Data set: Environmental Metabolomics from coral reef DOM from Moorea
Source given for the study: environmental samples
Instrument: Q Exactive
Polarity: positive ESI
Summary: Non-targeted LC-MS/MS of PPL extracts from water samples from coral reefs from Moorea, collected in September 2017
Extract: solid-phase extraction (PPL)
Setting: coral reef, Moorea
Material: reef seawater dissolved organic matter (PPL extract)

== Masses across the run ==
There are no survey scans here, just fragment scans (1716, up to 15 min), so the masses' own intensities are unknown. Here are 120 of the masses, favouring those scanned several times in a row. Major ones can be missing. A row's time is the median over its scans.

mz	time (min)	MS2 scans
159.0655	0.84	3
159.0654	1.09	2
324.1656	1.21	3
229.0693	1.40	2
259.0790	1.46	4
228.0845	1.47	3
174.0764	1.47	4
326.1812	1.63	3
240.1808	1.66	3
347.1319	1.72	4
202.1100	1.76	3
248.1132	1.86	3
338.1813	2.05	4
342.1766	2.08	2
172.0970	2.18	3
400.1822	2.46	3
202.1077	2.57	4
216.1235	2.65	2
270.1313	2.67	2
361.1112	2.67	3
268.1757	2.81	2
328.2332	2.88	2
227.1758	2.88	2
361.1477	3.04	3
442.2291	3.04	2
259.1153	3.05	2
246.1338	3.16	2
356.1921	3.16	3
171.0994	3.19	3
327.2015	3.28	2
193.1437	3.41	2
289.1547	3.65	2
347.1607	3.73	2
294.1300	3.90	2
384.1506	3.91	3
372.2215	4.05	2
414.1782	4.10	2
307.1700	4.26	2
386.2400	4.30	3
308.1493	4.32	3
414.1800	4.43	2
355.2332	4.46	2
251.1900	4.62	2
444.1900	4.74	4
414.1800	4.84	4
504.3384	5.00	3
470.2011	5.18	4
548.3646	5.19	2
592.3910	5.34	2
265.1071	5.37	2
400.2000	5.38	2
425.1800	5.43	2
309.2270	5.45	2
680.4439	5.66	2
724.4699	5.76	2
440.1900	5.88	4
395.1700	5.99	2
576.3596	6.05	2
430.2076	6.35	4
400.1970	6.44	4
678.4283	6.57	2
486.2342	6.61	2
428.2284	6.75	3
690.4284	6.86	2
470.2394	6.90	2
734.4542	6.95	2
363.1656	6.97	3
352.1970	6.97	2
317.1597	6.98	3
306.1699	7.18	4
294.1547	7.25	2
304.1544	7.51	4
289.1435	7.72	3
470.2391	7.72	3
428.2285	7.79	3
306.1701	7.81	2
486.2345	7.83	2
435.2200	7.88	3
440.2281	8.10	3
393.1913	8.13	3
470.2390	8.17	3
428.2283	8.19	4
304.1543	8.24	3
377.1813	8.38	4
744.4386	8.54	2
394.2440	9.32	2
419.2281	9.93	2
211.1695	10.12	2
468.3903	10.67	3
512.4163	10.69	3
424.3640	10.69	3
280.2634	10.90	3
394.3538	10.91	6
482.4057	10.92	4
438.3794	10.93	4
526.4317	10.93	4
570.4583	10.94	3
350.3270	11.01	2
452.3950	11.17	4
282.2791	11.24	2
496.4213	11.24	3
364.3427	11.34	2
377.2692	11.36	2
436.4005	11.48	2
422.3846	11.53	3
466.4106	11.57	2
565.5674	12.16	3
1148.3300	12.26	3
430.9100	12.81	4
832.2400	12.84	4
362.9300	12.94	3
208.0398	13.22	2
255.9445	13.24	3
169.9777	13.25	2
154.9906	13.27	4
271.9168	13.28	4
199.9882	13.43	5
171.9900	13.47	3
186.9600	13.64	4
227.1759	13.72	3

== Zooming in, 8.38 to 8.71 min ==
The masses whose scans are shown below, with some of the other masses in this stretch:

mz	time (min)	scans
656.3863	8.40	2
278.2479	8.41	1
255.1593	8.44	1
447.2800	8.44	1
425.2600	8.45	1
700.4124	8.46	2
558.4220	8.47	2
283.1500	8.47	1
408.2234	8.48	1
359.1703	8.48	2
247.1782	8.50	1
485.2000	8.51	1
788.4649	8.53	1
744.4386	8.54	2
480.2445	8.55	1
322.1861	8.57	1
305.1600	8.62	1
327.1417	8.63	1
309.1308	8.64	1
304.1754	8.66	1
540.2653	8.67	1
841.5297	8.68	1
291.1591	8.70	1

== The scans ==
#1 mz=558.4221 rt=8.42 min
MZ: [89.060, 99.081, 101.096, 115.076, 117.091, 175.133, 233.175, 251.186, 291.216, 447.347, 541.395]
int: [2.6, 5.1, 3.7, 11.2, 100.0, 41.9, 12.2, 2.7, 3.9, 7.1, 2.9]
[M+NH4]+ of C27H56O10; best candidate, uncertain: PPG (9), CC(O)COC(C)COC(C)COC(C)COC(C)COC(C)COC(C)COC(C)COC(C)CO. Estimated probability 0.67. Class: Organooxygen compounds.
Peak formulas, by exact mass:
- 99.081 = C6H11O+
- 115.076 = C6H11O2+
- 117.091 = C6H13O2+
- 175.133 = C9H19O3+
- 233.175 = C12H25O4+
Candidates for C27H56O10 [M+NH4]+, with the chance of each:
- PPG (9), CC(O)COC(C)COC(C)COC(C)COC(C)COC(C)COC(C)COC(C)COC(C)CO, p=67%
- none of these, p=33%

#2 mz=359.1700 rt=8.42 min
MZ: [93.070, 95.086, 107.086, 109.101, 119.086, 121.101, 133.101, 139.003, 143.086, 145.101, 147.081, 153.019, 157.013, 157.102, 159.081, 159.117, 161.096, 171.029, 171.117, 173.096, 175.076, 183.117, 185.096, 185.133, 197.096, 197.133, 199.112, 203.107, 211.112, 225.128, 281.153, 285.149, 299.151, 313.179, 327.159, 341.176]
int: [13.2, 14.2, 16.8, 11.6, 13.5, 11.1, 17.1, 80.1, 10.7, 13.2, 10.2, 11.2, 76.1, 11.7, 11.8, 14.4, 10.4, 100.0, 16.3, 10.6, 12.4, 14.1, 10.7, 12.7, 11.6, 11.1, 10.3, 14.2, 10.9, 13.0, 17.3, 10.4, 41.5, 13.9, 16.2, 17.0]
Likely formula C17H26O8 ([M+H]+, ion C17H27O8+). Estimated probability 0.75.
Peak formulas, by exact mass:
- 93.070 = C7H9+
- 95.086 = C7H11+
- 107.086 = C8H11+
- 109.101 = C8H13+
- 119.086 = C9H11+
- 121.101 = C9H13+
- 133.101 = C10H13+
- 143.086 = C11H11+
- 145.101 = C11H13+
- 147.081 = C10H11O+
- 153.019 = C7H5O4+
- 157.013 = C6H5O5+
- 157.102 = C12H13+
- 159.081 = C11H11O+
- 159.117 = C12H15+
- 161.096 = C11H13O+
- 171.029 = C7H7O5+
- 171.117 = C13H15+
- 173.096 = C12H13O+
- 175.076 = C11H11O2+
- 183.117 = C14H15+
- 185.096 = C13H13O+
- 185.133 = C14H17+
- 197.096 = C14H13O+
- 197.133 = C15H17+
- 199.112 = C14H15O+
- 211.112 = C15H15O+
- 225.128 = C16H17O+

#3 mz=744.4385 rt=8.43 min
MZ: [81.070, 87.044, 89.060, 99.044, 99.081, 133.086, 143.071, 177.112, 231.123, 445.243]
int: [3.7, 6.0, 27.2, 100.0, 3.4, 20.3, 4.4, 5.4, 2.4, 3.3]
Likely formula C34H62O16 ([M+NH4]+, ion C34H66NO16+). Estimated probability 0.99.
Peak formulas, by exact mass:
- 87.044 = C4H7O2+
- 89.060 = C4H9O2+
- 99.044 = C5H7O2+
- 133.086 = C6H13O3+
- 143.071 = C7H11O3+
- 177.112 = C8H17O4+

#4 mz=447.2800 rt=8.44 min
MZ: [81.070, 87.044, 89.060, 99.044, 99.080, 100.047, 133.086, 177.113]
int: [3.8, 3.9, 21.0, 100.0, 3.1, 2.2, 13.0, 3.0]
By mass alone: 133.086 C6H13O3+, 99.044 C5H7O2+, 89.060 C4H9O2+.

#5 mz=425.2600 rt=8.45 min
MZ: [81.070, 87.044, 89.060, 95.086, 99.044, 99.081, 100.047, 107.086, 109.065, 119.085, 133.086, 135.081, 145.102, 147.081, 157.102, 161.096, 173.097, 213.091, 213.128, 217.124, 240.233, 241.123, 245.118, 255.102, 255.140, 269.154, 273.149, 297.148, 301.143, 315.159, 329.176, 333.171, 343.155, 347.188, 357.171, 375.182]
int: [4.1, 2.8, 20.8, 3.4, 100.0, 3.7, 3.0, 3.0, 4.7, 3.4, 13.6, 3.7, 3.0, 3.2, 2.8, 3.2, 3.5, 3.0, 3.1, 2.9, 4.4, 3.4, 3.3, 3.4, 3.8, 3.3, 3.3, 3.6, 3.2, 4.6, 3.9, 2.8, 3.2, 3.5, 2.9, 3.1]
By mass alone: 133.086 C6H13O3+, 99.044 C5H7O2+, 89.060 C4H9O2+.

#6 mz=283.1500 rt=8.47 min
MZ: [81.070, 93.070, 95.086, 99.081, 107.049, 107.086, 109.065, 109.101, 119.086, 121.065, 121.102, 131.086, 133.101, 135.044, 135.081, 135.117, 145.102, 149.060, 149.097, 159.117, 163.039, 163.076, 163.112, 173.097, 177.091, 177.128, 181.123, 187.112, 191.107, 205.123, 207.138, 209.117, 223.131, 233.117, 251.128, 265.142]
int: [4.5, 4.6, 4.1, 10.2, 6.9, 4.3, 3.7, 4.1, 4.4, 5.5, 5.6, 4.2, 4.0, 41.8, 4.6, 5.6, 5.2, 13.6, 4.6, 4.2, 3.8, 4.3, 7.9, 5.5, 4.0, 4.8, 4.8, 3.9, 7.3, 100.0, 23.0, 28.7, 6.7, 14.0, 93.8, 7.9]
By mass alone: 145.102 C11H13+, 121.102 C9H13+, 99.081 C6H11O+.

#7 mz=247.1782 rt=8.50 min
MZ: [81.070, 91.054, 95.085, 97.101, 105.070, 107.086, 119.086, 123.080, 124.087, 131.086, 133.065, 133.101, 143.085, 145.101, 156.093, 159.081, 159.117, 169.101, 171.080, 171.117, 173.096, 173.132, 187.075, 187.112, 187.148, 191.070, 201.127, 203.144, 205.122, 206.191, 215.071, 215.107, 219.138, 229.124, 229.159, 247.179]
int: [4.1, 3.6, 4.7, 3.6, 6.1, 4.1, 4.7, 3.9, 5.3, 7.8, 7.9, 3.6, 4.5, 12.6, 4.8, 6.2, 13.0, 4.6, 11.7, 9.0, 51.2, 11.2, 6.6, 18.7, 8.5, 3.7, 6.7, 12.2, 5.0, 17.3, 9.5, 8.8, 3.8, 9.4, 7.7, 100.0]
The ion is C13H24N2NaO+. Another ion of the same compound would help confirm this.

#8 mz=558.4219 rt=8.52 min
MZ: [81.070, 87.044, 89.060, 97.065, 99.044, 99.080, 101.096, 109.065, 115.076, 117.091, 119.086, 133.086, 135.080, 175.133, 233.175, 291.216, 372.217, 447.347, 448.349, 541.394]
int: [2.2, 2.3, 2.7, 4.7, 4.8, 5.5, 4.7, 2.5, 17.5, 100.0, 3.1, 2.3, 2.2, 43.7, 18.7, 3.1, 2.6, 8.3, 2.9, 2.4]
[M+NH4]+ of C27H56O10; best candidate, uncertain: PPG (9), CC(O)COC(C)COC(C)COC(C)COC(C)COC(C)COC(C)COC(C)COC(C)CO. Estimated probability 0.66. Class: Organooxygen compounds.
Peak formulas, by exact mass:
- 97.065 = C6H9O+
- 99.044 = C5H7O2+
- 99.080 = C6H11O+
- 101.096 = C6H13O+
- 115.076 = C6H11O2+
- 117.091 = C6H13O2+
- 175.133 = C9H19O3+
- 233.175 = C12H25O4+
Candidates for C27H56O10 [M+NH4]+, with the chance of each:
- PPG (9), CC(O)COC(C)COC(C)COC(C)COC(C)COC(C)COC(C)COC(C)COC(C)CO, p=66%
- none of these, p=34%

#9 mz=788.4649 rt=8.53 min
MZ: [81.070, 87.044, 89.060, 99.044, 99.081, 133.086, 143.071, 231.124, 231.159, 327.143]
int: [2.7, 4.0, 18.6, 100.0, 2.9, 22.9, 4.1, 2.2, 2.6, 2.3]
Likely formula C36H66O17 ([M+NH4]+, ion C36H70NO17+). Estimated probability 0.95.
Peak formulas, by exact mass:
- 89.060 = C4H9O2+
- 99.044 = C5H7O2+
- 133.086 = C6H13O3+
- 143.071 = C7H11O3+

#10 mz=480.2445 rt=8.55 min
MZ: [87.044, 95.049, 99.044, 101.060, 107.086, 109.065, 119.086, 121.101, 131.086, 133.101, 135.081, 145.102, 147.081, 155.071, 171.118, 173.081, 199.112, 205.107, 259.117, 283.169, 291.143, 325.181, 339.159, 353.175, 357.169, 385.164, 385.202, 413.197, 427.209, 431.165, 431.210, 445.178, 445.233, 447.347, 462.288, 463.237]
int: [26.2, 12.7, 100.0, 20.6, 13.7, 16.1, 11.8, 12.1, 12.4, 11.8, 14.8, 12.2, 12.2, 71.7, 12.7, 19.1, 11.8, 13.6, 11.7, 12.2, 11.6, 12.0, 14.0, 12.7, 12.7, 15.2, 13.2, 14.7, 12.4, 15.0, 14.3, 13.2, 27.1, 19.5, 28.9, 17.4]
Best ion formula, uncertain: C21H38NO11+. Estimated probability 0.54.
Peak formulas, by exact mass:
- 87.044 = C4H7O2+
- 95.049 = C6H7O+
- 99.044 = C5H7O2+
- 101.060 = C5H9O2+
- 107.086 = C8H11+
- 109.065 = C7H9O+
- 119.086 = C9H11+
- 121.101 = C9H13+
- 131.086 = C10H11+
- 133.101 = C10H13+
- 135.081 = C9H11O+
- 145.102 = C11H13+
- 147.081 = C10H11O+
- 155.071 = C8H11O3+
- 171.118 = C13H15+
- 173.081 = C8H13O4+
- 199.112 = C14H15O+
- 205.107 = C9H17O5+
- 259.117 = C12H19O6+
- 283.169 = C19H23O2+
- 445.233 = C21H35NO9+•

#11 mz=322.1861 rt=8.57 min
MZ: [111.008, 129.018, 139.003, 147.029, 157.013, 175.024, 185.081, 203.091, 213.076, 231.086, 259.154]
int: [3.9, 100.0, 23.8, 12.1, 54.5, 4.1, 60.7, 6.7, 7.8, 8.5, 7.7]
[M+NH4]+ of C14H24O7; a weak lead is 1,3-Dibutyl citrate, CCCCOC(=O)CC(O)(CC(=O)OCCCC)C(=O)O or something close to it. Estimated probability 0.51. Class: Carboxylic acids and derivatives.
Peak formulas, by exact mass:
- 129.018 = C5H5O4+
- 147.029 = C5H7O5+
- 157.013 = C6H5O5+
- 175.024 = C6H7O6+
- 203.091 = C9H15O5+
- 259.154 = C13H23O5+
Candidates for C14H24O7 [M+NH4]+, with the chance of each:
- 1,3-Dibutyl citrate, CCCCOC(=O)CC(O)(CC(=O)OCCCC)C(=O)O, p=28%
- 5-butoxy-3-butoxycarbonyl-3-hydroxy-5-oxopentanoic acid, CCCCOC(=O)CC(O)(CC(=O)O)C(=O)OCCCC, p=9%
- none of these, p=63%

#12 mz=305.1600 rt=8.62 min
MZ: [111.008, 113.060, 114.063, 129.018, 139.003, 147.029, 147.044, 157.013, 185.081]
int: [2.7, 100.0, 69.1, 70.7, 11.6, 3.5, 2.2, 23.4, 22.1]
Comes out with scan 11, and together they fit one molecule, C14H24O7, as [M+NH4]+ there and [M+H]+ here. That would make the ion C14H25O7+.
Peak formulas, by exact mass:
- 113.060 = C6H9O2+
- 129.018 = C5H5O4+
- 157.013 = C6H5O5+
- 185.081 = C9H13O4+
Candidates for C14H24O7 [M+H]+, with the chance of each:
- 5-butoxy-3-butoxycarbonyl-3-hydroxy-5-oxopentanoic acid, CCCCOC(=O)CC(O)(CC(=O)O)C(=O)OCCCC, p=18%
- 1,3-Dibutyl citrate, CCCCOC(=O)CC(O)(CC(=O)OCCCC)C(=O)O, p=10%
- CCCCOC(=O)CC(O)(CC(=O)OCC)C(=O)OCC, p=8%
- none of these, p=64%

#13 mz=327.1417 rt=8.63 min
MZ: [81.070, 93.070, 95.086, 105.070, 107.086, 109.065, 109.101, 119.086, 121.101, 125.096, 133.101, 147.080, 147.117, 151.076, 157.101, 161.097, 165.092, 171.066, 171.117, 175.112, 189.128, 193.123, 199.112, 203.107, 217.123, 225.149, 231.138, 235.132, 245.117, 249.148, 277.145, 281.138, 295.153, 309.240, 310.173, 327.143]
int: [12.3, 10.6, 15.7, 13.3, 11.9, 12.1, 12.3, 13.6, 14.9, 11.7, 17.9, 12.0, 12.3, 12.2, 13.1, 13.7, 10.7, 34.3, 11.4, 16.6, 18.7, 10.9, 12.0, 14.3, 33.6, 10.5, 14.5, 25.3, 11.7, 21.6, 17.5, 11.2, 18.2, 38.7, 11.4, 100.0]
Comes out with scan 11, and the two masses fit one molecule, C14H24O7, as [M+NH4]+ there and [M+Na]+ here. That would make the ion C14H24NaO7+.
Peak formulas, by exact mass:
- 81.070 = C6H9+
- 93.070 = C7H9+
- 95.086 = C7H11+
- 105.070 = C8H9+
- 107.086 = C8H11+
- 109.065 = C7H9O+
- 109.101 = C8H13+
- 119.086 = C9H11+
- 121.101 = C9H13+
- 125.096 = C8H13O+
- 133.101 = C10H13+
- 147.080 = C10H11O+
- 147.117 = C11H15+
- 151.076 = C9H11O2+
- 157.101 = C12H13+
- 161.097 = C11H13O+
- 165.092 = C10H13O2+
- 171.066 = C8H11O4+
- 171.117 = C13H15+
- 175.112 = C12H15O+
- 189.128 = C13H17O+
- 193.123 = C12H17O2+
- 203.107 = C13H15O2+
- 225.149 = C13H21O3+
- 327.143 = C14H24NaO7+ precursor

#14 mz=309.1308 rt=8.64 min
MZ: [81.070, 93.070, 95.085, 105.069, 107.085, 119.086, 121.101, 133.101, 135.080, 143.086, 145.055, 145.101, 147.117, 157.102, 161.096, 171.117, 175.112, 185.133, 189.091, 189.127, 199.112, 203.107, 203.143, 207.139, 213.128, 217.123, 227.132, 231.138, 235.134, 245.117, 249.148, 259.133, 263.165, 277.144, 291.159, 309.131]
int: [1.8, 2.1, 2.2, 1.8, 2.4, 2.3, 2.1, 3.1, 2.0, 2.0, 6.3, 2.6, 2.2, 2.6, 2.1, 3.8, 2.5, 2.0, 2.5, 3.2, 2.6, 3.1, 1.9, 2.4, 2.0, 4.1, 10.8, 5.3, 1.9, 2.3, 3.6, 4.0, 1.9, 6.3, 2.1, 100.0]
Likely formula C14H22O6 ([M+Na]+, ion C14H22NaO6+). A better scan would help confirm this. Estimated probability 0.77.
Peak formulas, by exact mass:
- 81.070 = C6H9+
- 93.070 = C7H9+
- 95.085 = C7H11+
- 105.069 = C8H9+
- 107.085 = C8H11+
- 119.086 = C9H11+
- 121.101 = C9H13+
- 133.101 = C10H13+
- 135.080 = C9H11O+
- 143.086 = C11H11+
- 145.101 = C11H13+
- 147.117 = C11H15+
- 157.102 = C12H13+
- 161.096 = C11H13O+
- 171.117 = C13H15+
- 175.112 = C12H15O+
- 189.091 = C12H13O2+
- 189.127 = C13H17O+
- 203.107 = C13H15O2+
- 207.139 = C13H19O2+
- 217.123 = C14H17O2+
- 235.134 = C14H19O3+
- 309.131 = C14H22NaO6+ precursor

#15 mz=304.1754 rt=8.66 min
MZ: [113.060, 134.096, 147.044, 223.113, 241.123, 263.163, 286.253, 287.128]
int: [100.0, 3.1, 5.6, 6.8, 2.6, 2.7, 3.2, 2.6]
Comes out with scan 14, and the two masses fit one molecule, C14H22O6, as [M+Na]+ there and [M+NH4]+ here. [M+NH4]+ of C14H22O6; best candidate, uncertain: C=C(C)C(=O)OCCOCCOCCOC(=O)C(=C)C. Estimated probability 0.69.
Peak formulas, by exact mass:
- 113.060 = C6H9O2+
- 147.044 = C9H7O2+
Candidates for C14H22O6 [M+NH4]+, with the chance of each:
- C=C(C)C(=O)OCCOCCOCCOC(=O)C(=C)C, p=69%
- none of these, p=31%

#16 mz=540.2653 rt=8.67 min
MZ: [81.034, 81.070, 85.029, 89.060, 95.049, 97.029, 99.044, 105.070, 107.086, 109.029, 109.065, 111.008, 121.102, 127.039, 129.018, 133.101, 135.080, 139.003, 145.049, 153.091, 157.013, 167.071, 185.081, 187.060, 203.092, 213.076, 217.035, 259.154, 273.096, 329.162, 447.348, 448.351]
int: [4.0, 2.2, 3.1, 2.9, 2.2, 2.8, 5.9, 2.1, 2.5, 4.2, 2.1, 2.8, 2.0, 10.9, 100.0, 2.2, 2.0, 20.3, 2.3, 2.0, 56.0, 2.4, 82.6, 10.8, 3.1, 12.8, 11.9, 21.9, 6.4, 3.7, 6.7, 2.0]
Likely formula C23H38O13 ([M+NH4]+, ion C23H42NO13+). Estimated probability 0.95.
Peak formulas, by exact mass:
- 81.034 = C5H5O+
- 99.044 = C5H7O2+
- 109.029 = C6H5O2+
- 127.039 = C6H7O3+
- 129.018 = C5H5O4+
- 157.013 = C6H5O5+
- 185.081 = C9H13O4+
- 187.060 = C8H11O5+
- 213.076 = C10H13O5+
- 217.035 = C8H9O7+
- 259.154 = C13H23O5+

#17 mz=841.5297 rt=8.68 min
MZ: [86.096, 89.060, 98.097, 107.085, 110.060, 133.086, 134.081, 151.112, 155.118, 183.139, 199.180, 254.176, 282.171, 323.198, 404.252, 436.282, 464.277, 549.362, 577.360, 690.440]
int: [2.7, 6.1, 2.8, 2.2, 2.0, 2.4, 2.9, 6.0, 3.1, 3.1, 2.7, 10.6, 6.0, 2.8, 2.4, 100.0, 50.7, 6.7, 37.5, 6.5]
By mass alone: 151.112 C10H15O+, 89.060 C4H9O2+.

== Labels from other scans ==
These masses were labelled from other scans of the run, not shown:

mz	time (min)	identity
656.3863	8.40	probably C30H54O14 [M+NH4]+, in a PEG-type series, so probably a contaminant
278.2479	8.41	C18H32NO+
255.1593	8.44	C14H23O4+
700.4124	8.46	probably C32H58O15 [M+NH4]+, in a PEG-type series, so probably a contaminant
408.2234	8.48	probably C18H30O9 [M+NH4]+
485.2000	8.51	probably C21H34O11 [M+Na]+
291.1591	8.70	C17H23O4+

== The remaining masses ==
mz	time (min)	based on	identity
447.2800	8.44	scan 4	unassigned
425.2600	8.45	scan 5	unassigned
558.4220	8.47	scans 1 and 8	tentatively PPG (9), C27H56O10 [M+NH4]+, usually a lab contaminant
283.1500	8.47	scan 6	unassigned
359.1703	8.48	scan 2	probably C17H26O8 [M+H]+
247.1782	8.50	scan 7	probably C13H24N2NaO+
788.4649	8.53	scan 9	probably C36H66O17 [M+NH4]+, in a PEG-type series, so probably a contaminant
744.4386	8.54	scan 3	probably C34H62O16 [M+NH4]+, in a PEG-type series, so probably a contaminant
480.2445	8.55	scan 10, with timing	probably [M+NH4]+ of the molecule that gives 485.2000 (C21H34O11)
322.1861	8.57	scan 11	tentatively 1,3-Dibutyl citrate or an isomer, C14H24O7 [M+NH4]+, usually a lab contaminant
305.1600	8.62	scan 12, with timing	probably [M+H]+ of the molecule that gives 322.1861 (tentatively 1,3-Dibutyl citrate or an isomer), usually a lab contaminant
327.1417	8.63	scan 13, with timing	probably [M+Na]+ of the molecule that gives 322.1861 (tentatively 1,3-Dibutyl citrate or an isomer), usually a lab contaminant
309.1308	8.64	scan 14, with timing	probably [M+Na]+ of the molecule that gives 304.1754 (tentatively C=C(C)C(=O)OCCOCCOCCOC(=O)C(=C)C), usually a lab contaminant
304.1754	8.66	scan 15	tentatively C=C(C)C(=O)OCCOCCOCCOC(=O)C(=C)C, C14H22O6 [M+NH4]+, usually a lab contaminant
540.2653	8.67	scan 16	probably C23H38O13 [M+NH4]+
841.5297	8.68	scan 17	unassigned

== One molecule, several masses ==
- At 8.51 min, 2 masses probably come from one molecule, C21H34O11: 485.2000 [M+Na]+ and 480.2445 [M+NH4]+.
- At 8.57 min, 3 masses probably come from one molecule, tentatively 1,3-Dibutyl citrate or an isomer (C14H24O7), usually a lab contaminant: 322.1861 [M+NH4]+, 305.1600 [M+H]+ and 327.1417 [M+Na]+.
- At 8.66 min, 2 masses probably come from one molecule, tentatively C=C(C)C(=O)OCCOCCOCCOC(=O)C(=C)C (C14H22O6), usually a lab contaminant: 304.1754 [M+NH4]+ and 309.1308 [M+Na]+.